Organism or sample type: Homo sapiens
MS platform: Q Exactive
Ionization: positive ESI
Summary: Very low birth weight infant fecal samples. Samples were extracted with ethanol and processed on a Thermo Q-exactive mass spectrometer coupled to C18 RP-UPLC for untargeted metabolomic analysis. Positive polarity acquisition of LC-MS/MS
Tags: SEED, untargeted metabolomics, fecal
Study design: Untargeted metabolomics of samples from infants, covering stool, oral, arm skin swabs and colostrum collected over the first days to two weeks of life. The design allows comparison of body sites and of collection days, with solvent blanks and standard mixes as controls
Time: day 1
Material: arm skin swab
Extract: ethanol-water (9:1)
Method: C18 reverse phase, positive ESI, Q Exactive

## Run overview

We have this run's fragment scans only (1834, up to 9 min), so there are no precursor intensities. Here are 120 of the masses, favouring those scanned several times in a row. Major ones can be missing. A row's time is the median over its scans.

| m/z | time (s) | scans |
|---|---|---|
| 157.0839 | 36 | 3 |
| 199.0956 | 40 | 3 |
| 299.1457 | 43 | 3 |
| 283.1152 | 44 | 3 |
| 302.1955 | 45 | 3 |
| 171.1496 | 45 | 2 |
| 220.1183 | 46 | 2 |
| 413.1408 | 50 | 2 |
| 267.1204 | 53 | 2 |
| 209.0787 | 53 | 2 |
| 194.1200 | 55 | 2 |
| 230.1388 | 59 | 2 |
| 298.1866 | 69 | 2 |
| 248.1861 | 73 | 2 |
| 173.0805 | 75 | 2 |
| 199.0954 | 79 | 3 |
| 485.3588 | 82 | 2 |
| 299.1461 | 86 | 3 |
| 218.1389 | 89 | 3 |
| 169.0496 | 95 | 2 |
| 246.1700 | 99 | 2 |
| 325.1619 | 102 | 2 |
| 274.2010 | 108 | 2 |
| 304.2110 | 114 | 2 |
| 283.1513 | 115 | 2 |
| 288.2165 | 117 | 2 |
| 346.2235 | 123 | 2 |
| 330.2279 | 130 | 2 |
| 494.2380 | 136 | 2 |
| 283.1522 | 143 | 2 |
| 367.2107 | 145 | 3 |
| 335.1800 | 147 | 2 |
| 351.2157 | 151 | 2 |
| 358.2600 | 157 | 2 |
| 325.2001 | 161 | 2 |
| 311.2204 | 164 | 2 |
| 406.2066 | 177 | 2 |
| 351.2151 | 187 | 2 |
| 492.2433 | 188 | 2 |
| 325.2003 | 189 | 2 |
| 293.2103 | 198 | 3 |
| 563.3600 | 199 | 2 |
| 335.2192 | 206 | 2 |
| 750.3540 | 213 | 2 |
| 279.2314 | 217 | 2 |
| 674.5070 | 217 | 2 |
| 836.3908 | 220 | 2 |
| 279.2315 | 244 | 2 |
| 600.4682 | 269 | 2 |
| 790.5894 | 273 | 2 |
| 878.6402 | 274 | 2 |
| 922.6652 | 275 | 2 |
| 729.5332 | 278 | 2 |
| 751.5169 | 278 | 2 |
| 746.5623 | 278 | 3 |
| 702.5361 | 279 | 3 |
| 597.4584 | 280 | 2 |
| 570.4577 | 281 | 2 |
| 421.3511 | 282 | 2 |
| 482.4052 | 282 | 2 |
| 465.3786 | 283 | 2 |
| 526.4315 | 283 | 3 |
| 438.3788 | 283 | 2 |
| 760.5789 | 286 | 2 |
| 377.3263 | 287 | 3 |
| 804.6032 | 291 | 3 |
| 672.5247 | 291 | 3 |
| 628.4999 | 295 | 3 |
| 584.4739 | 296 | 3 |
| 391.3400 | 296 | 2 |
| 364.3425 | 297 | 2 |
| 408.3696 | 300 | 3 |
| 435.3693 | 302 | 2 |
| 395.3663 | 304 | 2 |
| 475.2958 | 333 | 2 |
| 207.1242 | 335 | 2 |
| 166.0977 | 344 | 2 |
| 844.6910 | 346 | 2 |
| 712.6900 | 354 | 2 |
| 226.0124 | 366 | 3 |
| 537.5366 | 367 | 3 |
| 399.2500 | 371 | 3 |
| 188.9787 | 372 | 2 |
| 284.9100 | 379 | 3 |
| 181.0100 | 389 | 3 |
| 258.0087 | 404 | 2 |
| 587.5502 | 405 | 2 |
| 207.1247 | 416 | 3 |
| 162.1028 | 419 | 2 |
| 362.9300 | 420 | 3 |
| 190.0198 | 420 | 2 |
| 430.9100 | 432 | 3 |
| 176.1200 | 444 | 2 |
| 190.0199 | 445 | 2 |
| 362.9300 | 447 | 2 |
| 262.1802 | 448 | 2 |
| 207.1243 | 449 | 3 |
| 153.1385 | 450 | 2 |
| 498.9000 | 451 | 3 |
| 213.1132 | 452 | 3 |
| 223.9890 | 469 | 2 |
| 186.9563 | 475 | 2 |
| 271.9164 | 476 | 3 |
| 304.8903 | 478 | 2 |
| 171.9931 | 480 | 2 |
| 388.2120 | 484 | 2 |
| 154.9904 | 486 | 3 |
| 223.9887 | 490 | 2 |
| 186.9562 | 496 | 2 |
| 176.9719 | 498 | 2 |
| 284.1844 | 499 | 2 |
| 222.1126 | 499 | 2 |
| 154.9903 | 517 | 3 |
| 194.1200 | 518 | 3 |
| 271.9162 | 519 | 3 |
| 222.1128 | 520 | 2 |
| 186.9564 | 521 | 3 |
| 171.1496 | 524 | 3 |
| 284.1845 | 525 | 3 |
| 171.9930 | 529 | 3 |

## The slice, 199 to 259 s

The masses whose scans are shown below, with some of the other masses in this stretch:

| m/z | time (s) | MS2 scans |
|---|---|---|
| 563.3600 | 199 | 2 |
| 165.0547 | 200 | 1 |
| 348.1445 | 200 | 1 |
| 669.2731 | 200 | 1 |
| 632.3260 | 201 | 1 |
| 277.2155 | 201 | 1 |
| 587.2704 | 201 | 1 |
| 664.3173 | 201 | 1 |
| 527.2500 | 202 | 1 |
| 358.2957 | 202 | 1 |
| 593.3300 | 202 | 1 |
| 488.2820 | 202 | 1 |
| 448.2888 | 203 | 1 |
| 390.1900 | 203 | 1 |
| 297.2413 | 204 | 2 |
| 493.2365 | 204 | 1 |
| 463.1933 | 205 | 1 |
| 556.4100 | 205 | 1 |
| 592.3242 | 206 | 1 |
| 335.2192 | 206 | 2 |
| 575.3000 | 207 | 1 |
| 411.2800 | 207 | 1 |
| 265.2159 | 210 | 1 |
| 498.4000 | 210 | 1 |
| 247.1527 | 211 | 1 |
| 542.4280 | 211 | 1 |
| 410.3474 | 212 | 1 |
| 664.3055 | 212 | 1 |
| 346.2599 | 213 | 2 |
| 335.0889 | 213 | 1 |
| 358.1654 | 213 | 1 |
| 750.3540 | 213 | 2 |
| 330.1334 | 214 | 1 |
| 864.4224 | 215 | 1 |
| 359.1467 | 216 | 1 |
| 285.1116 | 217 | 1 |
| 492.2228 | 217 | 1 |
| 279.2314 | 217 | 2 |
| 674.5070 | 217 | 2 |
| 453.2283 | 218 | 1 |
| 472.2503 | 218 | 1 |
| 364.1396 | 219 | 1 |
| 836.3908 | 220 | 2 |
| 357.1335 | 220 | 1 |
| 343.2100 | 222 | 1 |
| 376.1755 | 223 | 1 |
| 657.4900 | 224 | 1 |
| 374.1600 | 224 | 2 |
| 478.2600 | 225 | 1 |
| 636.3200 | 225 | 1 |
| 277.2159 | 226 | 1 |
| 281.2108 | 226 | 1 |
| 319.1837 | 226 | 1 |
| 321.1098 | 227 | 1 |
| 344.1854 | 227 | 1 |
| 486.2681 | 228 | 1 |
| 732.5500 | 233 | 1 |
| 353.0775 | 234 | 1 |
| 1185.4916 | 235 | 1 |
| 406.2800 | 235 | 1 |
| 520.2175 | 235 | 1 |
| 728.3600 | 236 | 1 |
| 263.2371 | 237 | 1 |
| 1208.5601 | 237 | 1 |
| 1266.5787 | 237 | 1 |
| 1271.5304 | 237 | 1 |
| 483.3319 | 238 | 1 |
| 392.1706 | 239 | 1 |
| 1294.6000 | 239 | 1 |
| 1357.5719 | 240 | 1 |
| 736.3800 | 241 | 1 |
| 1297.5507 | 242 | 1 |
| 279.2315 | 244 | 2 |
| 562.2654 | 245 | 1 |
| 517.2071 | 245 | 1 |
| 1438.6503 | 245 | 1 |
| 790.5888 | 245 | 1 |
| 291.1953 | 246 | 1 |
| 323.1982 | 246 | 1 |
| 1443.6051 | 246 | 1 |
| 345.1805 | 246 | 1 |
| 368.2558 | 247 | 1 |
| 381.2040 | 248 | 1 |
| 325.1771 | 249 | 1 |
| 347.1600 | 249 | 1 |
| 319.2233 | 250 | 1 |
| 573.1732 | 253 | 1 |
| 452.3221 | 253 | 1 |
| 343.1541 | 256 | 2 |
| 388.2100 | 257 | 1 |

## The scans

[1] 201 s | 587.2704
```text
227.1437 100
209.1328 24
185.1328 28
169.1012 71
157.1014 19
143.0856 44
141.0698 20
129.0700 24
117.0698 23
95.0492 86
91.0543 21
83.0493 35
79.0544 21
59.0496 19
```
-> Tentative composition C28H43O13+.
Annotated peaks: 227.1437 C16H19O+; 209.1328 C16H17+; 185.1328 C14H17+; 169.1012 C13H13+; 157.1014 C12H13+; 143.0856 C11H11+; 141.0698 C11H9+; 129.0700 C10H9+; 117.0698 C9H9+; 95.0492 C6H7O+; 91.0543 C7H7+; 83.0493 C5H7O+; 79.0544 C6H7+; 59.0496 C3H7O+

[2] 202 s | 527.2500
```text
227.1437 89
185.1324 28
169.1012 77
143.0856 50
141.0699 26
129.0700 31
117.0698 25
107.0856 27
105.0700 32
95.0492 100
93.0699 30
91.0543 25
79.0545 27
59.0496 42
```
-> Ion C26H39O11+, likely [M+H]+ of C26H38O11; structure open.
Annotated peaks: 227.1437 C16H19O+; 185.1324 C14H17+; 169.1012 C13H13+; 143.0856 C11H11+; 141.0699 C11H9+; 129.0700 C10H9+; 117.0698 C9H9+; 107.0856 C8H11+; 105.0700 C8H9+; 95.0492 C6H7O+; 93.0699 C7H9+; 91.0543 C7H7+; 79.0545 C6H7+; 59.0496 C3H7O+

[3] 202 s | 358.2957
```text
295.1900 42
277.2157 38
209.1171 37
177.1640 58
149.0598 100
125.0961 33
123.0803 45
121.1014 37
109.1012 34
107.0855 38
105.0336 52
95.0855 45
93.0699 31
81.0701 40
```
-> Ion C20H40NO4+, likely [M+NH4]+ of C20H36O4; structure open. A better scan would help confirm this.
Annotated peaks: 277.2157 C18H29O2+; 177.1640 C13H21+; 149.0598 C9H9O2+; 125.0961 C8H13O+; 123.0803 C8H11O+; 121.1014 C9H13+; 109.1012 C8H13+; 107.0855 C8H11+; 105.0336 C7H5O+; 95.0855 C7H11+; 93.0699 C7H9+; 81.0701 C6H9+

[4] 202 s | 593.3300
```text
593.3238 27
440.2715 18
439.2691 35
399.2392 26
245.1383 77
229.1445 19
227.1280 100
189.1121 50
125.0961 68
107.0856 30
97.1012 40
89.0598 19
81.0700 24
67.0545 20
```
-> Tentative composition C30H50NaO10+. This ion alone may not settle the call.
Annotated peaks: 593.3238 precursor; 399.2392 C21H35O7+; 245.1383 C12H21O5+; 229.1445 C12H21O4+; 227.1280 C12H19O4+; 189.1121 C9H17O4+; 125.0961 C8H13O+; 107.0856 C8H11+; 97.1012 C7H13+; 89.0598 C4H9O2+; 81.0700 C6H9+; 67.0545 C5H7+

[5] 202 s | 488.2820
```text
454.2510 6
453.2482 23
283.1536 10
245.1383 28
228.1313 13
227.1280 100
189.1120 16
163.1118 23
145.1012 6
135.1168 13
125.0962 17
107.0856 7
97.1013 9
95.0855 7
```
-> Fragments with one fitting formula: 145.1012 C11H13+, 135.1168 C10H15+, 107.0856 C8H11+, 97.1013 C7H13+, 95.0855 C7H11+.

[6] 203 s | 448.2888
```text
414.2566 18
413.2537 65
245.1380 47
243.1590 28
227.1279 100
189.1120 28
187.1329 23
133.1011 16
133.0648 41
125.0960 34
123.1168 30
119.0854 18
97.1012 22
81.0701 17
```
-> Tentative composition C22H42NO8+.
Annotated peaks: 413.2537 C22H37O7+ (H2O + NH3 lost); 245.1380 C12H21O5+; 243.1590 C13H23O4+; 227.1279 C12H19O4+; 189.1120 C9H17O4+; 187.1329 C10H19O3+; 133.1011 C10H13+; 133.0648 C9H9O+; 125.0960 C8H13O+; 123.1168 C9H15+; 119.0854 C9H11+; 97.1012 C7H13+; 81.0701 C6H9+

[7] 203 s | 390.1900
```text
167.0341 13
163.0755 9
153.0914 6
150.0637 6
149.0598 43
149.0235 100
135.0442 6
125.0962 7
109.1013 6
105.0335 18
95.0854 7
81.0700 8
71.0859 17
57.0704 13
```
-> Fragments with one fitting formula: 109.1013 C8H13+, 95.0854 C7H11+, 81.0700 C6H9+, 71.0859 C5H11+, 57.0704 C4H9+. Ranked ion formulas (unconfirmed): C21H28NO6+, score 0.42.

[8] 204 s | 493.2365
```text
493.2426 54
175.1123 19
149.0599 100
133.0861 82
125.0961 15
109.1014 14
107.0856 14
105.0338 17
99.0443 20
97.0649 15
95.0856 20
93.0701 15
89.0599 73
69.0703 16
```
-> Tentative composition C24H38NaO9+.
Annotated peaks: 493.2426 precursor; 175.1123 C12H15O+; 149.0599 C9H9O2+; 133.0861 C6H13O3+; 125.0961 C8H13O+; 109.1014 C8H13+; 107.0856 C8H11+; 105.0338 C7H5O+; 99.0443 C5H7O2+; 97.0649 C6H9O+; 95.0856 C7H11+; 93.0701 C7H9+; 89.0599 C4H9O2+; 69.0703 C5H9+

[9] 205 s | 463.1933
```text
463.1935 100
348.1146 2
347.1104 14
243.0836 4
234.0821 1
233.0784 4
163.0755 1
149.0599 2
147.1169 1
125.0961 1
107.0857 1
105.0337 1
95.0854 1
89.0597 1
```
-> Ion C22H32NaO9+, likely [M+Na]+ of C22H32O9; structure open.
Annotated peaks: 463.1935 precursor; 347.1104 C16H20NaO7+; 243.0836 C9H16NaO6+; 233.0784 C11H14NaO4+; 163.0755 C10H11O2+; 149.0599 C9H9O2+; 147.1169 C11H15+; 125.0961 C8H13O+; 107.0857 C8H11+; 105.0337 C7H5O+; 95.0854 C7H11+; 89.0597 C4H9O2+

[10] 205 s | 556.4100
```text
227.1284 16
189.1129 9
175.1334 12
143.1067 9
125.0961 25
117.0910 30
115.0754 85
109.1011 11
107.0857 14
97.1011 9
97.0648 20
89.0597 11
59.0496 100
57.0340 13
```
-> Ion C27H58NO10+, likely [M+NH4]+ of C27H54O10; structure open. Class: Organooxygen compounds. A better scan would help confirm this.
Annotated peaks: 227.1284 C12H19O4+; 189.1129 C9H17O4+; 175.1334 C9H19O3+; 143.1067 C8H15O2+; 125.0961 C8H13O+; 117.0910 C6H13O2+; 115.0754 C6H11O2+; 109.1011 C8H13+; 107.0857 C8H11+; 97.1011 C7H13+; 97.0648 C6H9O+; 89.0597 C4H9O2+; 59.0496 C3H7O+; 57.0340 C3H5O+
Chance of each structure for C27H54O10 [M+NH4]+: CC(O)COC(C)COC(C)COC(C)COC(C)COC(C)COC(C)COC(C)COCC1CO1 (in silico) (0.09); CC(CO)OCC(C)OCC(C)OCC(C)OCC(C)OCC(C)OCC(C)OCC(C)OCC1CO1 (in silico) (0.03); not listed (0.88)

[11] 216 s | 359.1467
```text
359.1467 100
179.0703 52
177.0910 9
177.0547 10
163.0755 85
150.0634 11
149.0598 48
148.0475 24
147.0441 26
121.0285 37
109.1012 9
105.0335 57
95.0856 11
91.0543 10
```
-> Ion C18H24NaO6+, likely [M+Na]+ of C18H24O6; structure open. A better scan would help confirm this.
Annotated peaks: 359.1467 precursor; 179.0703 C10H11O3+; 177.0910 C11H13O2+; 177.0547 C10H9O3+; 163.0755 C10H11O2+; 149.0598 C9H9O2+; 147.0441 C9H7O2+; 121.0285 C7H5O2+; 109.1012 C8H13+; 105.0335 C7H5O+; 95.0856 C7H11+; 91.0543 C7H7+

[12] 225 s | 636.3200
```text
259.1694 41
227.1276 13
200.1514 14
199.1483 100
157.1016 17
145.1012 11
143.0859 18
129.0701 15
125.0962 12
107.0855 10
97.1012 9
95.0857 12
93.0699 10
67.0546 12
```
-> Fragments with one fitting formula: 157.1016 C12H13+, 145.1012 C11H13+, 143.0859 C11H11+, 129.0701 C10H9+, 107.0855 C8H11+, 97.1012 C7H13+, 95.0857 C7H11+, 93.0699 C7H9+, 67.0546 C5H7+.

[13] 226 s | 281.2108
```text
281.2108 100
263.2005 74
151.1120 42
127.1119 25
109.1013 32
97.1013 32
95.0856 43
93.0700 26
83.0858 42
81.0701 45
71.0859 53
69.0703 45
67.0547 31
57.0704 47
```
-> Tentatively the lipid FA 17:3;O (C17H28O3, [M+H]+).
Annotated peaks: 281.2108 precursor; 263.2005 C17H27O2+ (H2O lost); 151.1120 C10H15O+; 127.1119 C8H15O+; 109.1013 C8H13+; 97.1013 C7H13+; 95.0856 C7H11+; 93.0700 C7H9+; 83.0858 C6H11+; 81.0701 C6H9+; 71.0859 C5H11+; 69.0703 C5H9+; 67.0547 C5H7+; 57.0704 C4H9+

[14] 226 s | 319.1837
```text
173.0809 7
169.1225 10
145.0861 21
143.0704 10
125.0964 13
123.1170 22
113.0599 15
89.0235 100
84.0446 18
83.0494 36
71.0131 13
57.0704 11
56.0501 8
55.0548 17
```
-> Tentative composition C14H27N2O6+. This ion alone may not settle the call.
Annotated peaks: 173.0809 C8H13O4+; 169.1225 C10H17O2+; 145.0861 C7H13O3+; 143.0704 C7H11O3+; 125.0964 C8H13O+; 123.1170 C9H15+; 113.0599 C6H9O2+; 89.0235 C3H5O3+; 84.0446 C4H6NO+; 83.0494 C5H7O+; 71.0131 C3H3O2+; 57.0704 C4H9+; 56.0501 C3H6N+; 55.0548 C4H7+

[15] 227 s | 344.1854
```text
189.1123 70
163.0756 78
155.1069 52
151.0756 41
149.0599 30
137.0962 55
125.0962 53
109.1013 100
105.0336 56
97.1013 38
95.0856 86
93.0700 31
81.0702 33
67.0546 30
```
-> Ion C20H26NO4+, likely [M+NH4]+ of C20H22O4; structure open.
Annotated peaks: 189.1123 C9H17O4+; 163.0756 C10H11O2+; 155.1069 C9H15O2+; 151.0756 C9H11O2+; 149.0599 C9H9O2+; 137.0962 C9H13O+; 125.0962 C8H13O+; 109.1013 C8H13+; 105.0336 C7H5O+; 97.1013 C7H13+; 95.0856 C7H11+; 93.0700 C7H9+; 81.0702 C6H9+; 67.0546 C5H7+

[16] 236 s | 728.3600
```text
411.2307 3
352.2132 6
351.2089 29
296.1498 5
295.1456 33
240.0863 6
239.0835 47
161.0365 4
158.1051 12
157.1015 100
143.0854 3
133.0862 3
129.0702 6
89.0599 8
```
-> Fragments with one fitting formula: 157.1015 C12H13+, 129.0702 C10H9+, 89.0599 C4H9O2+.

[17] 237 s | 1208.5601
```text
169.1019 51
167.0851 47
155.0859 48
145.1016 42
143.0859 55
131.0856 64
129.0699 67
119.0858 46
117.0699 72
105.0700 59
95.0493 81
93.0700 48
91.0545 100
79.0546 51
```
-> Fragments with one fitting formula: 169.1019 C13H13+, 155.0859 C12H11+, 145.1016 C11H13+, 143.0859 C11H11+, 131.0856 C10H11+, 129.0699 C10H9+, 119.0858 C9H11+, 117.0699 C9H9+, 105.0700 C8H9+, 93.0700 C7H9+, 91.0545 C7H7+, 79.0546 C6H7+. Commonly read as 91.0545 (benzyl or tropylium), though other structures fit.

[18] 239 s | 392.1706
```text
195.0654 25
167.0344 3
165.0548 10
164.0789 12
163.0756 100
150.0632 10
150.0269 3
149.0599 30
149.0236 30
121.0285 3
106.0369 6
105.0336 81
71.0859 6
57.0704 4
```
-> Tentative composition C20H26NO7+.
Annotated peaks: 195.0654 C10H11O4+; 165.0548 C9H9O3+; 163.0756 C10H11O2+; 149.0599 C9H9O2+; 149.0236 C8H5O3+; 105.0336 C7H5O+; 71.0859 C5H11+; 57.0704 C4H9+

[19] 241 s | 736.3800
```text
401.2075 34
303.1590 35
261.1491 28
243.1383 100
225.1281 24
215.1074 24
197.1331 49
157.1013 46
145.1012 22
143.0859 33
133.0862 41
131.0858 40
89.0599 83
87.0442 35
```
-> Tentative composition C34H58NO16+. A better scan would help confirm this.
Annotated peaks: 401.2075 C19H31NO8+•; 303.1590 C18H23O4+; 261.1491 C16H21O3+; 243.1383 C16H19O2+; 225.1281 C16H17O+; 215.1074 C14H15O2+; 197.1331 C15H17+; 157.1013 C12H13+; 145.1012 C11H13+; 143.0859 C11H11+; 133.0862 C6H13O3+; 131.0858 C10H11+; 89.0599 C4H9O2+; 87.0442 C4H7O2+

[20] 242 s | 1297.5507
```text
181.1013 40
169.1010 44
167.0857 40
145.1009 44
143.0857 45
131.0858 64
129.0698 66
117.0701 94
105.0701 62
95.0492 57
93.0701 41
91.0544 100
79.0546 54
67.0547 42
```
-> Fragments with one fitting formula: 145.1009 C11H13+, 143.0857 C11H11+, 131.0858 C10H11+, 129.0698 C10H9+, 117.0701 C9H9+, 105.0701 C8H9+, 93.0701 C7H9+, 91.0544 C7H7+, 79.0546 C6H7+, 67.0547 C5H7+. Commonly read as 91.0544 (benzyl or tropylium), though other structures fit.

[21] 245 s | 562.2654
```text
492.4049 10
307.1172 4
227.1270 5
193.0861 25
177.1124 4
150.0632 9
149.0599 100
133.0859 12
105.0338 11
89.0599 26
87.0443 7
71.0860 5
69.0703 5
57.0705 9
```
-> Tentative composition C29H40NO10+.
Annotated peaks: 307.1172 C16H19O6+; 227.1270 C12H19O4+; 193.0861 C11H13O3+; 177.1124 C8H17O4+; 149.0599 C9H9O2+; 133.0859 C6H13O3+; 105.0338 C7H5O+; 89.0599 C4H9O2+; 87.0443 C4H7O2+; 71.0860 C5H11+; 69.0703 C5H9+; 57.0705 C4H9+

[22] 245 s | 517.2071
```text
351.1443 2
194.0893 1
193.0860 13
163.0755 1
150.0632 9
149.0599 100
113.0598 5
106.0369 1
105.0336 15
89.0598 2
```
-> Tentative composition C27H33O10+. Class: Benzene and substituted derivatives.
Annotated peaks: 193.0860 C11H13O3+; 149.0599 C9H9O2+; 113.0598 C6H9O2+; 105.0336 C7H5O+

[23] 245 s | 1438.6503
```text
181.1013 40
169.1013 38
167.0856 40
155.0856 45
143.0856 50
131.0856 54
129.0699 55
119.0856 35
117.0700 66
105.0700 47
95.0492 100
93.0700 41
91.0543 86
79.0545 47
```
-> Fragments with one fitting formula: 169.1013 C13H13+, 155.0856 C12H11+, 143.0856 C11H11+, 131.0856 C10H11+, 129.0699 C10H9+, 119.0856 C9H11+, 117.0700 C9H9+, 105.0700 C8H9+, 93.0700 C7H9+, 91.0543 C7H7+, 79.0545 C6H7+. Commonly read as 91.0543 (benzyl or tropylium), though other structures fit.

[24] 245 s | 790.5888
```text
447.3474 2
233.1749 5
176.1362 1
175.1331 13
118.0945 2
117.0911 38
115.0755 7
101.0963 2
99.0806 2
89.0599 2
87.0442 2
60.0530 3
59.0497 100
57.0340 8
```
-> Likely CC(O)COC(C)COC(C)COC(C)COC(C)COC(C)COC(C)COC(C)COC(C)COC(C)COC(C)COC(C)COC(C)CO (C39H80O14, [M+NH4]+).
Annotated peaks: 233.1749 C12H25O4+; 175.1331 C9H19O3+; 117.0911 C6H13O2+; 115.0755 C6H11O2+; 59.0497 C3H7O+; 57.0340 C3H5O+
Chance of each structure for C39H80O14 [M+NH4]+: CC(O)COC(C)COC(C)COC(C)COC(C)COC(C)COC(C)COC(C)COC(C)COC(C)COC(C)COC(C)COC(C)CO (0.77); not listed (0.23)

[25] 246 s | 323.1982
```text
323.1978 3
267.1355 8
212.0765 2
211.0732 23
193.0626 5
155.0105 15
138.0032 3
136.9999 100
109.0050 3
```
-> Likely butyl 3-dibutoxyphosphorylpropanoate, CCCCOC(=O)CCP(=O)(OCCCC)OCCCC (C15H31O5P, [M+H]+). Class: Organic phosphonic acids and derivatives.
Annotated peaks: 323.1978 precursor; 267.1355 C11H24O5P+ (C4H8 lost); 211.0732 C7H16O5P+; 193.0626 C7H14O4P+; 155.0105 C3H8O5P+; 136.9999 C3H6O4P+
Chance of each structure for C15H31O5P [M+H]+: butyl 3-dibutoxyphosphorylpropanoate, CCCCOC(=O)CCP(=O)(OCCCC)OCCCC (0.73); not listed (0.27)

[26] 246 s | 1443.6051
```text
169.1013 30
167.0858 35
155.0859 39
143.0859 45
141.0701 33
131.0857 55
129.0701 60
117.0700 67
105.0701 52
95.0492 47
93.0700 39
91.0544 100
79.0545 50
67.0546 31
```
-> Fragments with one fitting formula: 169.1013 C13H13+, 155.0859 C12H11+, 143.0859 C11H11+, 141.0701 C11H9+, 131.0857 C10H11+, 129.0701 C10H9+, 117.0700 C9H9+, 105.0701 C8H9+, 93.0700 C7H9+, 91.0544 C7H7+, 79.0545 C6H7+, 67.0546 C5H7+. Commonly read as 91.0544 (benzyl or tropylium), though other structures fit.

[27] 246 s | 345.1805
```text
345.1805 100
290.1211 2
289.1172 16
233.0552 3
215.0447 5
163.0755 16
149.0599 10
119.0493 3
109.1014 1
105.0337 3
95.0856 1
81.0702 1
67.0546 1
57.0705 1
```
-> Comes out with scan 25, and together they fit one molecule, C15H31O5P, as [M+H]+ there and [M+Na]+ here. Without that clue: Precursor loses C4H8 to 289.1172. Fragments with one fitting formula: 109.1014 C8H13+, 95.0856 C7H11+, 81.0702 C6H9+, 67.0546 C5H7+, 57.0705 C4H9+. Ranked ion formulas (unconfirmed): C19H25N2O4+, score 0.43.

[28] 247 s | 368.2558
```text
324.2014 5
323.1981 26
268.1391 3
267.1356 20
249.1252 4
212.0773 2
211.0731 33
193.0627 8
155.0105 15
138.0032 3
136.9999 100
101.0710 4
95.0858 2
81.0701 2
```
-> Tentative composition C17H39NO5P+.
Annotated peaks: 323.1981 C15H32O5P+ (C2H7N lost); 267.1356 C11H24O5P+; 211.0731 C7H16O5P+; 193.0627 C7H14O4P+; 155.0105 C3H8O5P+; 136.9999 C3H6O4P+

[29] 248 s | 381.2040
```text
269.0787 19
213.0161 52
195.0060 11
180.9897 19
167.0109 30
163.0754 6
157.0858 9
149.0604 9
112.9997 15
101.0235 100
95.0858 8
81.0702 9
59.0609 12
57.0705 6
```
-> Fragments with one fitting formula: 101.0235 C4H5O3+, 95.0858 C7H11+, 81.0702 C6H9+, 59.0609 C2H7N2+, 57.0705 C4H9+. Ranked ion formulas (unconfirmed): C17H34O7P+, score 0.48; C22H30NaO4+, score 0.08.

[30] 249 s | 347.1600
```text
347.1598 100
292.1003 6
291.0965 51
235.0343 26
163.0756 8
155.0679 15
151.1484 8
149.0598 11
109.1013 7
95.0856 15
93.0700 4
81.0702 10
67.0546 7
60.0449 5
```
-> Ion C14H29NaO6P+, likely [M+Na]+ of C14H29O6P; structure open. A better scan would help confirm this.
Annotated peaks: 347.1598 precursor; 291.0965 C10H21NaO6P+ (C4H8 lost); 235.0343 C6H13NaO6P+; 163.0756 C10H11O2+; 155.0679 C6H12NaO3+; 151.1484 C11H19+; 149.0598 C9H9O2+; 109.1013 C8H13+; 95.0856 C7H11+; 93.0700 C7H9+; 81.0702 C6H9+; 67.0546 C5H7+
Chance of each structure for C14H29O6P [M+Na]+: CCCCOC(=O)COP(=O)(OCCCC)OCCCC (in silico) (0.14); not listed (0.86)

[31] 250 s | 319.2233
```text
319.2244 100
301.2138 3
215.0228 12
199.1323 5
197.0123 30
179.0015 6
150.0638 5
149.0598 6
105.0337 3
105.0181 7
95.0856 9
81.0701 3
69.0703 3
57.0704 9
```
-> Ion formula C18H32NaO3+; adduct and structure open. A better scan would help confirm this.

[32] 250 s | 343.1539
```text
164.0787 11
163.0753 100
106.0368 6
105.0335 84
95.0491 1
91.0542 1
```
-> Tentatively Di(propylene glycol) dibenzoate, CC(COCC(C)OC(=O)c1ccccc1)OC(=O)c1ccccc1 (C20H22O5, [M+H]+). Class: Benzene and substituted derivatives.
Annotated peaks: 163.0753 C10H11O2+; 105.0335 C7H5O+
Chance of each structure for C20H22O5 [M+H]+: Di(propylene glycol) dibenzoate, CC(COCC(C)OC(=O)c1ccccc1)OC(=O)c1ccccc1 (0.61); 2-(2-benzoyloxypropoxy)propyl benzoate, CC(COC(=O)c1ccccc1)OCC(C)OC(=O)c1ccccc1 (0.11); 3-(3-benzoyloxypropoxy)propyl benzoate, O=C(OCCCOCCCOC(=O)c1ccccc1)c1ccccc1 (0.10); 2-(1-benzoyloxypropan-2-yloxy)propyl benzoate, CC(COC(=O)c1ccccc1)OC(C)COC(=O)c1ccccc1 (0.09); not listed (0.09)

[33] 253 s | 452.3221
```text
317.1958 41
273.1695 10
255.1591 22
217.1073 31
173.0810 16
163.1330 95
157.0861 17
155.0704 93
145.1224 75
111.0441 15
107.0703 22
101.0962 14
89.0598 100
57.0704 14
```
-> Likely Bis[2-(2-butoxyethoxy)ethyl] hexandioate, CCCCOCCOCCOC(=O)CCCCC(=O)OCCOCCOCCCC (C22H42O8, [M+NH4]+).
Annotated peaks: 217.1073 C10H17O5+; 173.0810 C8H13O4+; 163.1330 C8H19O3+ (*OCCOCCOCCCC); 157.0861 C8H13O3+; 155.0704 C8H11O3+; 145.1224 C8H17O2+ (*CCOCCOCCCC); 111.0441 C6H7O2+; 107.0703 C4H11O3+; 101.0962 C6H13O+ (*CCOCCCC); 89.0598 C4H9O2+; 57.0704 C4H9+ (*CCCC)
Chance of each structure for C22H42O8 [M+NH4]+: Bis[2-(2-butoxyethoxy)ethyl] hexandioate, CCCCOCCOCCOC(=O)CCCCC(=O)OCCOCCOCCCC (0.71); bis[2-(2-butoxyethoxy)ethyl] 2-propylpropanedioate, CCCCOCCOCCOC(=O)C(CCC)C(=O)OCCOCCOCCCC (0.03); not listed (0.26)

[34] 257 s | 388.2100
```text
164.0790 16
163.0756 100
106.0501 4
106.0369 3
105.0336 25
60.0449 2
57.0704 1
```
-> Tentative composition C22H30NO5+.
Annotated peaks: 163.0756 C10H11O2+; 105.0336 C7H5O+

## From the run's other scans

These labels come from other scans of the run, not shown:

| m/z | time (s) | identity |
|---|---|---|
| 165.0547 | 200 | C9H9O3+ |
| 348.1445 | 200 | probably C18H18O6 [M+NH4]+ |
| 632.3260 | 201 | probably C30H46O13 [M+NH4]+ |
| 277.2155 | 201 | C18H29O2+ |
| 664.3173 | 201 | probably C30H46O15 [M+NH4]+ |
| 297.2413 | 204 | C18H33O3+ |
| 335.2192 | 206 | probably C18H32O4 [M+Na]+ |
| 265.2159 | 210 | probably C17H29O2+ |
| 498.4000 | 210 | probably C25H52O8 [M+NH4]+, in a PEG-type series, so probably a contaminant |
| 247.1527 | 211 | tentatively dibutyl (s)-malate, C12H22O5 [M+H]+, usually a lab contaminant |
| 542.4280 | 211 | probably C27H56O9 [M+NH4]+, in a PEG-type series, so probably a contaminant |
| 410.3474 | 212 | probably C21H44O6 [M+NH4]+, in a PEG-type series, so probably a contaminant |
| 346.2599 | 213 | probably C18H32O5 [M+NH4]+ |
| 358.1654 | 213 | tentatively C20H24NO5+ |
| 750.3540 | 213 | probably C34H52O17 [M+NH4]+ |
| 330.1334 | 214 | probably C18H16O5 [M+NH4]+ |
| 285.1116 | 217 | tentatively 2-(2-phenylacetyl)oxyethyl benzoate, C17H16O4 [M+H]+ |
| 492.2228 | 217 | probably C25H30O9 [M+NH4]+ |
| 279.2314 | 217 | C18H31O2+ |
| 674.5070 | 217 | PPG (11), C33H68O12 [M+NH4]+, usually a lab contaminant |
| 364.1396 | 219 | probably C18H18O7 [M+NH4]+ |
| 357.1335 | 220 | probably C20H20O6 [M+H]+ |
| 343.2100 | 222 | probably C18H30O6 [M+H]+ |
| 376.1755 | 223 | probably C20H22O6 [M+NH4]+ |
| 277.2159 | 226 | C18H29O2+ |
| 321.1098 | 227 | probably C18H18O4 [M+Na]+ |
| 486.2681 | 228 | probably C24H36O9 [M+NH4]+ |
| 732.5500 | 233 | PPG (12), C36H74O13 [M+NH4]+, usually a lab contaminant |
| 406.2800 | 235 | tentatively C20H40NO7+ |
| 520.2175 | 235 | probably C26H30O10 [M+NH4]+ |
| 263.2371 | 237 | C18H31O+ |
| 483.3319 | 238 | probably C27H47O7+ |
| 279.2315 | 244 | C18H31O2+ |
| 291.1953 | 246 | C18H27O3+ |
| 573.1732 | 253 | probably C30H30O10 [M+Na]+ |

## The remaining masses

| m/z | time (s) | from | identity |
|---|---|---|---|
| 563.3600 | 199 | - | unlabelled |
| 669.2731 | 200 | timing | probably [M+Na]+ of the molecule that gives 664.3173 (C30H46O15) |
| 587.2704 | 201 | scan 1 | tentatively C28H43O13+ |
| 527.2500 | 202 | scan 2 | probably C26H38O11 [M+H]+ |
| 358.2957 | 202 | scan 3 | probably C20H36O4 [M+NH4]+ |
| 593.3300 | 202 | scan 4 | tentatively C30H50NaO10+ |
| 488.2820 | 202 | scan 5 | unlabelled |
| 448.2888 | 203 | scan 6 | tentatively C22H42NO8+ |
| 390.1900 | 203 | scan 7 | unlabelled |
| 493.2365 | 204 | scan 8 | tentatively C24H38NaO9+ |
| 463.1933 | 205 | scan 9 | probably C22H32O9 [M+Na]+ |
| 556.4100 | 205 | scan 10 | probably C27H54O10 [M+NH4]+ |
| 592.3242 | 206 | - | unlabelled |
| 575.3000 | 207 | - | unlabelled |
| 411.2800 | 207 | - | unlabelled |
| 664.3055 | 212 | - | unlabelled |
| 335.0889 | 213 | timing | probably [M+Na]+ of the molecule that gives 330.1334 (C18H16O5) |
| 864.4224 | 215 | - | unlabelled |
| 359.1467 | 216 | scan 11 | probably C18H24O6 [M+Na]+ |
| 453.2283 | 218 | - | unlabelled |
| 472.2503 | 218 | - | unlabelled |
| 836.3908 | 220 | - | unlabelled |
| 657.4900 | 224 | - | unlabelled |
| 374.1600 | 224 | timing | probably [M+NH4]+ of the molecule that gives 357.1335 (C20H20O6) |
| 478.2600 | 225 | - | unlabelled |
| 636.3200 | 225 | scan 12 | unlabelled |
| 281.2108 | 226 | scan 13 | tentatively FA 17:3;O, C17H28O3 [M+H]+ |
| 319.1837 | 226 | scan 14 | tentatively C14H27N2O6+ |
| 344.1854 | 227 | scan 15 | probably C20H22O4 [M+NH4]+ |
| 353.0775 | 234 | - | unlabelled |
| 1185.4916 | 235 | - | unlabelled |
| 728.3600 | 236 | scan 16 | unlabelled |
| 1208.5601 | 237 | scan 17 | unlabelled |
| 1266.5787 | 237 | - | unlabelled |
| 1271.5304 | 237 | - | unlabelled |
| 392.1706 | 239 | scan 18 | tentatively C20H26NO7+ |
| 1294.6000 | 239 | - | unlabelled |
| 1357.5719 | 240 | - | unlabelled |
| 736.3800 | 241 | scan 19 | tentatively C34H58NO16+ |
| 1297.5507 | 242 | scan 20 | unlabelled |
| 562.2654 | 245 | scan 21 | tentatively C29H40NO10+ |
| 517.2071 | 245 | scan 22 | tentatively C27H33O10+ |
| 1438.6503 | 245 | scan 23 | unlabelled |
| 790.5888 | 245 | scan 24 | likely CC(O)COC(C)COC(C)COC(C)COC(C)COC(C)COC(C)COC(C)COC(C)COC(C)COC(C)COC(C)COC(C)CO, C39H80O14 [M+NH4]+, usually a lab contaminant |
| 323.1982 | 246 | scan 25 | likely butyl 3-dibutoxyphosphorylpropanoate, C15H31O5P [M+H]+, usually a lab contaminant |
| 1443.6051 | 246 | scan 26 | unlabelled |
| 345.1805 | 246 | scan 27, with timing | probably [M+Na]+ of the molecule that gives 323.1982 (likely butyl 3-dibutoxyphosphorylpropanoate), usually a lab contaminant |
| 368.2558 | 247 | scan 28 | tentatively C17H39NO5P+ |
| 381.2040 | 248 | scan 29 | unlabelled |
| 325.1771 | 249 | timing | probably [M+H]+ of the molecule that gives 347.1600 (C14H29O6P) |
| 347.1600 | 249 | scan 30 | probably C14H29O6P [M+Na]+ |
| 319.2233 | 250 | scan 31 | probably C18H32NaO3+ |
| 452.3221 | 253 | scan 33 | likely Bis[2-(2-butoxyethoxy)ethyl] hexandioate, C22H42O8 [M+NH4]+, usually a lab contaminant |
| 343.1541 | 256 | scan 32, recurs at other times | tentatively Di(propylene glycol) dibenzoate, C20H22O5 [M+H]+, usually a lab contaminant (perhaps background, or a peak's tail) |
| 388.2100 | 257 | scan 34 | tentatively C22H30NO5+ |

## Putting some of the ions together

- At 201 s, 2 masses probably come from one molecule, C30H46O15: 664.3173 [M+NH4]+ and 669.2731 [M+Na]+.
- At 214 s, 2 masses probably come from one molecule, C18H16O5: 330.1334 [M+NH4]+ and 335.0889 [M+Na]+.
- At 220 s, 2 masses probably come from one molecule, C20H20O6: 357.1335 [M+H]+ and 374.1600 [M+NH4]+.
- At 246 s, 2 masses probably come from one molecule, likely butyl 3-dibutoxyphosphorylpropanoate (C15H31O5P), usually a lab contaminant: 323.1982 [M+H]+ and 345.1805 [M+Na]+.
- At 249 s, 2 masses probably come from one molecule, C14H29O6P: 347.1600 [M+Na]+ and 325.1771 [M+H]+.